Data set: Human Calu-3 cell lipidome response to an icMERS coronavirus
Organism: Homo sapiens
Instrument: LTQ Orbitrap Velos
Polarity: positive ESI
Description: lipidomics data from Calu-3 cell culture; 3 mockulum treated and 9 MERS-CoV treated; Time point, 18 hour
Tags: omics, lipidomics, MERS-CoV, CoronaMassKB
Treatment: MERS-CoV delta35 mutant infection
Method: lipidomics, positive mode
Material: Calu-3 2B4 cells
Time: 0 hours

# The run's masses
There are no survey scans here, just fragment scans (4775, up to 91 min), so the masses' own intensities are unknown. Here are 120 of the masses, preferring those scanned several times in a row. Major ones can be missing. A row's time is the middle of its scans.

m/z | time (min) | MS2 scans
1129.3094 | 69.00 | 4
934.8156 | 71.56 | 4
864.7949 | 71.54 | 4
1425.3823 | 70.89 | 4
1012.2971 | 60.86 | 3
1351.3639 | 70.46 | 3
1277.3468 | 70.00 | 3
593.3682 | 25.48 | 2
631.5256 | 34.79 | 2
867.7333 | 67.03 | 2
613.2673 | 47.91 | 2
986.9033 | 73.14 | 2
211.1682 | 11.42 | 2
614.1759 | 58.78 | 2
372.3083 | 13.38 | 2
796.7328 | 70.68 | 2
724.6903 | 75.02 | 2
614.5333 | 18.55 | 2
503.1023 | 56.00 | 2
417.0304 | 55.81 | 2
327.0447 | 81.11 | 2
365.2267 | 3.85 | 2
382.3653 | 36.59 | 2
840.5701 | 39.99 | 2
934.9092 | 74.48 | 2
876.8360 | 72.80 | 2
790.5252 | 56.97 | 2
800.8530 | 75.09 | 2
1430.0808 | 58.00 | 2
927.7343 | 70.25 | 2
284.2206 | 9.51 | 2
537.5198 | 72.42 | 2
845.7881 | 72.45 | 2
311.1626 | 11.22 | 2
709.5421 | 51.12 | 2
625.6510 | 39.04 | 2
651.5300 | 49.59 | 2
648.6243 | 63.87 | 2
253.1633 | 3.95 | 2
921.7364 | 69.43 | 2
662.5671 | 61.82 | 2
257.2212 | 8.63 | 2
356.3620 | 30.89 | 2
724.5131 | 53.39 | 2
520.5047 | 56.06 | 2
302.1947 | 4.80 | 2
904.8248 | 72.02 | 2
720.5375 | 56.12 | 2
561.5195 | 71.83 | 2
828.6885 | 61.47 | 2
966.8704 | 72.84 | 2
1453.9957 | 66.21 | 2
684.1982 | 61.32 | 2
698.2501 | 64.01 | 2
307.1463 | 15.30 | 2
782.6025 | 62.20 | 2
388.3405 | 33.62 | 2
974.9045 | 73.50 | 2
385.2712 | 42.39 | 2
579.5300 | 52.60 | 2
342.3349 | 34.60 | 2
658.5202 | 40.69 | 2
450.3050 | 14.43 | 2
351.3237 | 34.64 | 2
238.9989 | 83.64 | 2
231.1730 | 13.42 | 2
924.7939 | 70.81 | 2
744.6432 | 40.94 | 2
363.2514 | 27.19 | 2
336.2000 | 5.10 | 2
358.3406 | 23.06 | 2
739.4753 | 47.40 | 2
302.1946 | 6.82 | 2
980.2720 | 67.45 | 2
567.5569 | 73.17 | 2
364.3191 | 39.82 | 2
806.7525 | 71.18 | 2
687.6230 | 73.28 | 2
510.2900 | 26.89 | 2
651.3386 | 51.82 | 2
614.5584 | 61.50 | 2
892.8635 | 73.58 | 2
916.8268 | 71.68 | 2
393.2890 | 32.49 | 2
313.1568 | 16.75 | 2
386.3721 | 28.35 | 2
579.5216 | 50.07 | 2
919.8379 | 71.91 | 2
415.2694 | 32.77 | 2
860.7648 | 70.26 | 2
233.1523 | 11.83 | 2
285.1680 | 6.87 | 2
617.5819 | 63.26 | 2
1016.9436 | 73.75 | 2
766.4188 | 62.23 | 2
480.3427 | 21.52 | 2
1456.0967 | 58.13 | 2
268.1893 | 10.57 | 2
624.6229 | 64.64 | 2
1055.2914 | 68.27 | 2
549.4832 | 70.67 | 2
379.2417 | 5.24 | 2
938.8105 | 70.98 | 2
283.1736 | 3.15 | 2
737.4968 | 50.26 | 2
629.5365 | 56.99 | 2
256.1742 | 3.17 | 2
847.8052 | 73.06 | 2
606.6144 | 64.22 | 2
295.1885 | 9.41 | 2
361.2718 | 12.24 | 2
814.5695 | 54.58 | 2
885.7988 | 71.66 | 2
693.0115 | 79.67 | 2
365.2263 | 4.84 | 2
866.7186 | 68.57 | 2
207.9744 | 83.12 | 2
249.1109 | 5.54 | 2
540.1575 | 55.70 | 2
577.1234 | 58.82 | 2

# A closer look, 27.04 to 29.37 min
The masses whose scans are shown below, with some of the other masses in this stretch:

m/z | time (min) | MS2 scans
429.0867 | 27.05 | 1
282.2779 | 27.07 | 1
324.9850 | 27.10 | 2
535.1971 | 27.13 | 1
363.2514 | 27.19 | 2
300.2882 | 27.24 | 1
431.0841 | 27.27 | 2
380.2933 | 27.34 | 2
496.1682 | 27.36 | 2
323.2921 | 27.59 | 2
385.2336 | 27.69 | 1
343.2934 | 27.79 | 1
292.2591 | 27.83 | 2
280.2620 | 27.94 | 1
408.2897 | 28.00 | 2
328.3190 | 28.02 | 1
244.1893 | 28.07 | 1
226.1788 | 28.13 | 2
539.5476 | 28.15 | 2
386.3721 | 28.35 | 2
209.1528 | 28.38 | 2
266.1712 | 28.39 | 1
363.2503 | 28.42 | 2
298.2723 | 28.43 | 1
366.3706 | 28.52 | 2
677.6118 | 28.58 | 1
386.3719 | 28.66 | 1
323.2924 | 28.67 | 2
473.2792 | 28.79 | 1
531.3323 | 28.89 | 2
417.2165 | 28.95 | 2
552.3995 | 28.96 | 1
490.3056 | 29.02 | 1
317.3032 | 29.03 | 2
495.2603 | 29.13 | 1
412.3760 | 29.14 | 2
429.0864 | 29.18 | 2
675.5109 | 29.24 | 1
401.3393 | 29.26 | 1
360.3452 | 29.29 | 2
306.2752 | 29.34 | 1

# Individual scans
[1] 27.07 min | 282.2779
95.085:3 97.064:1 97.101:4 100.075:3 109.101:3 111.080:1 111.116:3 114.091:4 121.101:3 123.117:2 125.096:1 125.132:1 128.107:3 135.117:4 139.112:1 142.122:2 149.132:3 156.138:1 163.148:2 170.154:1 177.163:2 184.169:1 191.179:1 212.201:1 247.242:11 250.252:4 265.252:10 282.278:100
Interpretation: The ion is C18H36NO+. Estimated probability 1.00. Class: Fatty Acyls.
Peaks: 95.085 = C7H11+; 97.064 = C6H9O+; 97.101 = C7H13+; 100.075 = C5H10NO+; 109.101 = C8H13+; 111.080 = C7H11O+; 111.116 = C8H15+; 114.091 = C6H12NO+; 121.101 = C9H13+; 123.117 = C9H15+; 125.096 = C8H13O+; 125.132 = C9H17+; 128.107 = C7H14NO+; 135.117 = C10H15+; 139.112 = C9H15O+; 142.122 = C8H16NO+; 149.132 = C11H17+; 156.138 = C9H18NO+; 170.154 = C10H20NO+; 184.169 = C11H22NO+ (C7H14 lost); 212.201 = C13H26NO+ (C5H10 lost); 247.242 = C18H31+ (H2O + NH3 lost); 250.252 = C17H32N+ (CH4O lost); 265.252 = C18H33O+ (NH3 lost); 282.278 = C18H36NO+ precursor

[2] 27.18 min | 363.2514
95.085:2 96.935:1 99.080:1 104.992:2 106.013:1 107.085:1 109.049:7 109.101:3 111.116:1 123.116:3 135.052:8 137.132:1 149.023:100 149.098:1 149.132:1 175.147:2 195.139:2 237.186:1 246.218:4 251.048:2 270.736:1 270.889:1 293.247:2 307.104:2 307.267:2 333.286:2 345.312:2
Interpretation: Likely formula C22H34O4 ([M+H]+, ion C22H35O4+). Estimated probability 0.95. Class: Benzene and substituted derivatives.
Candidates for C22H34O4 [M+H]+, with the chance of each: 0.09 Diheptyl phthalate, CCCCCCCOC(=O)c1ccccc1C(=O)OCCCCCCC; 0.05 2-tetradecoxycarbonylbenzoic acid, CCCCCCCCCCCCCCOC(=O)c1ccccc1C(=O)O; 0.04 Diisoheptyl phthalate, CC(C)CCCCOC(=O)c1ccccc1C(=O)OCCCCC(C)C; 0.82 not listed
Peaks: 109.049 = C3H9O4+; 149.023 = C8H5O3+

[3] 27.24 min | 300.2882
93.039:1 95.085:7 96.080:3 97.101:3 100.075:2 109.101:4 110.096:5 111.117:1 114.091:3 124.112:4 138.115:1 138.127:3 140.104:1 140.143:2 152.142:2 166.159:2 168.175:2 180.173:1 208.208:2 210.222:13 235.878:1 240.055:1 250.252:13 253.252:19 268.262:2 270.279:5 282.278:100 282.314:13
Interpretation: Likely formula C18H37NO2 ([M+H]+, ion C18H38NO2+). Estimated probability 0.93.
Peaks: 95.085 = C7H11+; 110.096 = C7H12N+; 124.112 = C8H14N+; 210.222 = C14H28N+ (C4H10O2 lost); 250.252 = C17H32N+; 253.252 = C17H33O+ (CH5NO lost); 270.279 = C17H36NO+ (CH2O lost); 282.278 = C18H36NO+ (H2O lost)

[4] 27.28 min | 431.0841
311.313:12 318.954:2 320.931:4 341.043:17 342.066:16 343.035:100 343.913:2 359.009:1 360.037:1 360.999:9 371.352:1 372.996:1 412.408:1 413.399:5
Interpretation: Candidate ion formulas, none certain: C26H16NaO5+ 0.24.

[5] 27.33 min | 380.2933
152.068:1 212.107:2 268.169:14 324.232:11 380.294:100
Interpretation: Likely formula C26H37NO ([M+H]+, ion C26H38NO+). Estimated probability 0.92.
Candidates for C26H37NO [M+H]+, with the chance of each: 0.22 2-phenyl-N-(2,4,6-tritert-butylphenyl)acetamide, CC(C)(C)c1cc(C(C)(C)C)c(NC(=O)Cc2ccccc2)c(C(C)(C)C)c1; 0.04 Cc1ccc(C(=O)Nc2c(C(C)(C)C)cc(C(C)(C)C)cc2C(C)(C)C)cc1 (in silico); 0.74 not listed
Peaks: 212.107 = C14H14NO+; 268.169 = C18H22NO+; 324.232 = C22H30NO+ (C4H8 lost); 380.294 = C26H38NO+ precursor

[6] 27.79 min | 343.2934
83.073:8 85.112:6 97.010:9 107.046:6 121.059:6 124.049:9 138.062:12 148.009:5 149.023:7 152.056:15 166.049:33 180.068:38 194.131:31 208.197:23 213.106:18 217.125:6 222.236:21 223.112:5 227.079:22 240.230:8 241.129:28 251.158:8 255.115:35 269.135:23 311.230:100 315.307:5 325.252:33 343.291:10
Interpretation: Best ion formula, uncertain: C19H39N2O3+. Some main peaks are unassigned, so the spectrum may be mixed.

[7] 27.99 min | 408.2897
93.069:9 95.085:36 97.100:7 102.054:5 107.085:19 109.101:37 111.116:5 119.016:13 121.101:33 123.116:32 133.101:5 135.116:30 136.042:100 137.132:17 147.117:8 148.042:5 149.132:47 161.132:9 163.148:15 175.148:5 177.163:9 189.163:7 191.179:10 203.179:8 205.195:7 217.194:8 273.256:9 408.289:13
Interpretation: Likely formula C24H41NO2S ([M+H]+, ion C24H42NO2S+). Estimated probability 0.95. Class: Prenol lipids.
Candidates for C24H41NO2S [M+H]+, with the chance of each: 0.33 COC(=O)C(N)CSCC=C(C)CCC=C(C)CCC=C(C)CCC=C(C)C; 0.05 COC(=O)C(CS)NCC=C(C)CCC=C(C)CCC=C(C)CCC=C(C)C; 0.03 COC(=O)C(N)CSC(C=C(C)CCC=C(C)C)CC=C(C)CCC=C(C)C; 0.59 not listed
Peaks: 93.069 = C7H9+; 95.085 = C7H11+; 97.100 = C7H13+; 102.054 = C4H8NO2+; 107.085 = C8H11+; 109.101 = C8H13+; 111.116 = C8H15+; 119.016 = C4H7O2S+; 121.101 = C9H13+; 123.116 = C9H15+; 133.101 = C10H13+; 135.116 = C10H15+; 136.042 = C4H10NO2S+; 137.132 = C10H17+; 147.117 = C11H15+; 148.042 = C5H10NO2S+; 149.132 = C11H17+; 161.132 = C12H17+; 163.148 = C12H19+; 175.148 = C13H19+; 177.163 = C13H21+; 189.163 = C14H21+; 191.179 = C14H23+; 203.179 = C15H23+; 205.195 = C15H25+; 217.194 = C16H25+; 273.256 = C20H33+; 408.289 = C24H42NO2S+ precursor

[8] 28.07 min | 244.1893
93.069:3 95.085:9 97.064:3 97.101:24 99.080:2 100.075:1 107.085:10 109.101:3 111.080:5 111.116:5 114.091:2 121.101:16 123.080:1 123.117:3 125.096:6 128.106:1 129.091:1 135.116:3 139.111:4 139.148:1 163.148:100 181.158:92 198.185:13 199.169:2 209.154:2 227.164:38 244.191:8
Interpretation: The ion is C13H26NO3+. Estimated probability 1.00.
Peaks: 95.085 = C7H11+; 97.101 = C7H13+; 107.085 = C8H11+; 111.080 = C7H11O+; 111.116 = C8H15+; 121.101 = C9H13+; 125.096 = C8H13O+; 163.148 = C12H19+; 181.158 = C12H21O+ (CH5NO2 lost); 198.185 = C12H24NO+ (CH2O2 lost); 227.164 = C13H23O3+ (NH3 lost); 244.191 = C13H26NO3+ precursor

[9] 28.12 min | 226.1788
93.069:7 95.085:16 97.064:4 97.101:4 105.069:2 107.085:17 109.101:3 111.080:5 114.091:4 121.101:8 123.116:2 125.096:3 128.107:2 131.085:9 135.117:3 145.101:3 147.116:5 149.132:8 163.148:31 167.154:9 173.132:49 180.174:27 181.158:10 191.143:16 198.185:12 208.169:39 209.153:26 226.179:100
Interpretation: The ion is C13H24NO2+. Estimated probability 1.00.
Peaks: 93.069 = C7H9+; 95.085 = C7H11+; 97.064 = C6H9O+; 97.101 = C7H13+; 107.085 = C8H11+; 109.101 = C8H13+; 111.080 = C7H11O+; 114.091 = C6H12NO+; 121.101 = C9H13+; 123.116 = C9H15+; 125.096 = C8H13O+; 128.107 = C7H14NO+ (C6H10O lost); 131.085 = C10H11+; 135.117 = C10H15+ (C3H9NO2 lost); 145.101 = C11H13+; 147.116 = C11H15+; 149.132 = C11H17+ (C2H7NO2 lost); 163.148 = C12H19+ (CH5NO2 lost); 173.132 = C13H17+ (2 H2O + NH3 lost); 180.174 = C12H22N+ (CH2O2 lost); 181.158 = C12H21O+ (CH3NO lost); 191.143 = C13H19O+ (H2O + NH3 lost); 198.185 = C12H24NO+ (CO lost); 208.169 = C13H22NO+ (H2O lost); 209.153 = C13H21O2+ (NH3 lost); 226.179 = C13H24NO2+ precursor

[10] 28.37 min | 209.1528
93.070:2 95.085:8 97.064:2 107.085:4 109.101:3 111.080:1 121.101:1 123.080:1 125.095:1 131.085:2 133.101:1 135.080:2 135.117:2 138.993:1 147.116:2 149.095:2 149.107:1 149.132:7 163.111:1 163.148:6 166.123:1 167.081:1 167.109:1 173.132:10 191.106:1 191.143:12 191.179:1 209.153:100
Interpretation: The ion is C13H21O2+. Estimated probability 1.00.
Peaks: 93.070 = C7H9+; 95.085 = C7H11+; 97.064 = C6H9O+; 107.085 = C8H11+; 109.101 = C8H13+; 111.080 = C7H11O+ (C6H10O lost); 121.101 = C9H13+ (C4H8O2 lost); 123.080 = C8H11O+ (C5H10O lost); 125.095 = C8H13O+ (C5H8O lost); 131.085 = C10H11+; 133.101 = C10H13+ (C3H8O2 lost); 135.080 = C9H11O+ (C4H10O lost); 135.117 = C10H15+ (C3H6O2 lost); 147.116 = C11H15+ (C2H6O2 lost); 149.095 = C10H13O+ (C3H8O lost); 149.132 = C11H17+ (C2H4O2 lost); 163.111 = C11H15O+ (C2H6O lost); 163.148 = C12H19+ (CH2O2 lost); 173.132 = C13H17+ (2 H2O lost); 191.143 = C13H19O+ (H2O lost); 209.153 = C13H21O2+ precursor

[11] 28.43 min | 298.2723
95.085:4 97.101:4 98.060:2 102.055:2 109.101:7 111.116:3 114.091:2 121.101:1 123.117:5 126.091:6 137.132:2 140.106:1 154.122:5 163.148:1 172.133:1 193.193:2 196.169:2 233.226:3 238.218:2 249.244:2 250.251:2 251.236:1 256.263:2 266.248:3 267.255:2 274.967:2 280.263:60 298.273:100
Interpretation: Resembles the [M+H]+ spectrum of N-(10-hydroxy-10-methylundecyl)acetamide (CC(=O)NCCCCCCCCCC(C)(C)O, m/z 244.2271); the precursor differs by +C4H6. Formula C18H35NO2, [M+H]+. The scaffold is a hypothesis.
Peaks: 95.085 = C7H11+; 97.101 = C7H13+; 109.101 = C8H13+; 111.116 = C8H15+; 114.091 = C6H12NO+; 123.117 = C9H15+; 126.091 = C7H12NO+; 137.132 = C10H17+; 196.169 = C12H22NO+; 280.263 = C18H34NO+ (H2O lost); 298.273 = C18H36NO2+ precursor

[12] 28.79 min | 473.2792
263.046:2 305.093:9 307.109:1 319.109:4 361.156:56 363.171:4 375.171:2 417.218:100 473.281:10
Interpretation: Likely formula C28H41O4P ([M+H]+, ion C28H42O4P+). Estimated probability 0.92. Class: Organic phosphoric acids and derivatives.
Candidates for C28H41O4P [M+H]+, with the chance of each: 0.49 CC(C)(C)c1cc2c(c(C(C)(C)C)c1)OP(=O)(O)Oc1c-2cc(C(C)(C)C)cc1C(C)(C)C; 0.03 CCCc1cc2c(c(C(C)(C)C)c1)OP(=O)(O)Oc1c(cc(CCC)cc1C(C)(C)C)CC2; 0.48 not listed
Peaks: 305.093 = C16H18O4P+; 361.156 = C20H26O4P+; 417.218 = C24H34O4P+ (C4H8 lost); 473.281 = C28H42O4P+ precursor

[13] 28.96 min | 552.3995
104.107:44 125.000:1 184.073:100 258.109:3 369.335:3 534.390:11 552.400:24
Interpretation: Lipid: LPC 20:0 (C28H58NO7P, [M+H]+).
Peaks: 104.107 = C5H14NO+; 184.073 = C5H15NO4P+; 534.390 = C28H57NO6P+ (H2O lost); 552.400 = C28H59NO7P+ precursor

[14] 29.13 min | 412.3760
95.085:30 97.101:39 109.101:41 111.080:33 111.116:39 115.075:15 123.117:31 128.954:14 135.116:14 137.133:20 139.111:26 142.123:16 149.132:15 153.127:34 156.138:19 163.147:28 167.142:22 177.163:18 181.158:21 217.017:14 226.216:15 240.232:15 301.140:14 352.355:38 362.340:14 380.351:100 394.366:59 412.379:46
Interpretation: Likely formula C25H49NO3 ([M+H]+, ion C25H50NO3+). Estimated probability 0.88.
Peaks: 95.085 = C7H11+; 97.101 = C7H13+; 109.101 = C8H13+; 111.080 = C7H11O+; 111.116 = C8H15+; 115.075 = C6H11O2+; 123.117 = C9H15+; 135.116 = C10H15+; 137.133 = C10H17+; 139.111 = C9H15O+; 142.123 = C8H16NO+; 149.132 = C11H17+; 153.127 = C10H17O+; 156.138 = C9H18NO+; 163.147 = C12H19+; 167.142 = C11H19O+; 177.163 = C13H21+; 181.158 = C12H21O+; 226.216 = C14H28NO+; 240.232 = C15H30NO+; 352.355 = C23H46NO+ (C2H4O2 lost); 362.340 = C24H44NO+; 380.351 = C24H46NO2+ (CH4O lost); 394.366 = C25H48NO2+ (H2O lost); 412.379 = C25H50NO3+ precursor

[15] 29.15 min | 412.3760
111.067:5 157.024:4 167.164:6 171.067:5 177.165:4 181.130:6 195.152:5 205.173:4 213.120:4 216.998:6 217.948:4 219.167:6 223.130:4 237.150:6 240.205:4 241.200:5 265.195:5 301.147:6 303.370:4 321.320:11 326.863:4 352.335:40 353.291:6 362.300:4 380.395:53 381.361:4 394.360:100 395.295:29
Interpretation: Best ion formula, uncertain: C25H50NO3+.

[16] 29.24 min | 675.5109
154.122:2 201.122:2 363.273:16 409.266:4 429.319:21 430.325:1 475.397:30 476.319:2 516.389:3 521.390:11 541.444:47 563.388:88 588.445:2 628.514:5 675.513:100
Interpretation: Candidate ion formulas, none certain: C36H71N2O9+ 0.44.

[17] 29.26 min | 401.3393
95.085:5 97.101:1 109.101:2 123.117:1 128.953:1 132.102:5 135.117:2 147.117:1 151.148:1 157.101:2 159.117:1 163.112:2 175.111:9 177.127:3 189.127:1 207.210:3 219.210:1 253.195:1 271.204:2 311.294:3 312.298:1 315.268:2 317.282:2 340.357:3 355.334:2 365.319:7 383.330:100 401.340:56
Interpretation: The ion is C27H45O2+. Estimated probability 1.00. Class: Steroids and steroid derivatives.
Peaks: 95.085 = C7H11+; 175.111 = C12H15O+; 365.319 = C27H41+ (2 H2O lost); 383.330 = C27H43O+ (H2O lost); 401.340 = C27H45O2+ precursor

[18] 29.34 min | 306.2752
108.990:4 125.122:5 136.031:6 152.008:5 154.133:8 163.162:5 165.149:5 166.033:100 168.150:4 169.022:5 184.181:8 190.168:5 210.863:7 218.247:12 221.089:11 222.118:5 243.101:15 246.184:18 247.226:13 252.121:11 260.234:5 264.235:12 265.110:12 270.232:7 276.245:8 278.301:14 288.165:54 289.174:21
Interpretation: Best ion formula, uncertain: C18H37NNaO+. Another ion of the same compound would help confirm this. Some main peaks are unassigned, so the spectrum may be mixed.

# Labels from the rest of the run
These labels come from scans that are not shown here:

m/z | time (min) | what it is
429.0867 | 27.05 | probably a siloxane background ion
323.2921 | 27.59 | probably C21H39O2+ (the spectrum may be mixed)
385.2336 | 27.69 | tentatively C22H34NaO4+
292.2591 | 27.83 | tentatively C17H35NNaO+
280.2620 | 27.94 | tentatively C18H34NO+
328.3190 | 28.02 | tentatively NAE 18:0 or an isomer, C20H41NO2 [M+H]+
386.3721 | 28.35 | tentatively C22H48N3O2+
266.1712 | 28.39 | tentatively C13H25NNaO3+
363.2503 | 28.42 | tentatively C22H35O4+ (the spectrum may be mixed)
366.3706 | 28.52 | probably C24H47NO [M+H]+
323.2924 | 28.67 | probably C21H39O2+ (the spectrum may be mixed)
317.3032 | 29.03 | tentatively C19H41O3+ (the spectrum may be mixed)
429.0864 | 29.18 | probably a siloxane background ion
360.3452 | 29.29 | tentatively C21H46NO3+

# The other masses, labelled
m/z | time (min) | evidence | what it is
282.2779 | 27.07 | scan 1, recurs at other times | C18H36NO+ (perhaps background, or a peak's tail)
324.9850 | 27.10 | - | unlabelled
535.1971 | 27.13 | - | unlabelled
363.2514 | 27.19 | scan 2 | probably C22H34O4 [M+H]+
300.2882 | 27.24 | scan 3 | probably C18H37NO2 [M+H]+
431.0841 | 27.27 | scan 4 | unlabelled
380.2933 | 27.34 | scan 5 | probably C26H37NO [M+H]+
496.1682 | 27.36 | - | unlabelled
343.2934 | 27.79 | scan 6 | tentatively C19H39N2O3+ (the spectrum may be mixed)
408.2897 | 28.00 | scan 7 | probably C24H41NO2S [M+H]+
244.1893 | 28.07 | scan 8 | C13H26NO3+
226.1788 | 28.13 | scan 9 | C13H24NO2+
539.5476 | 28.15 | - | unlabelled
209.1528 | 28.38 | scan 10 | C13H21O2+
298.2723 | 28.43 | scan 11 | probably C18H35NO2 [M+H]+
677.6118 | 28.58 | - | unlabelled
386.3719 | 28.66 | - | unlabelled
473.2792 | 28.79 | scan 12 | probably C28H41O4P [M+H]+
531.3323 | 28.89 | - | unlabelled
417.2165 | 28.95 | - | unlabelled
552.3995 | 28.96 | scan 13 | LPC 20:0, C28H58NO7P [M+H]+
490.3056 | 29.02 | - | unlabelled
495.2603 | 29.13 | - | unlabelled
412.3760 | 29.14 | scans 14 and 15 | probably C25H49NO3 [M+H]+
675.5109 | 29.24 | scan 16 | unlabelled
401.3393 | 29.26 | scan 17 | C27H45O2+
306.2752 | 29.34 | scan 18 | tentatively C18H37NNaO+ (the spectrum may be mixed)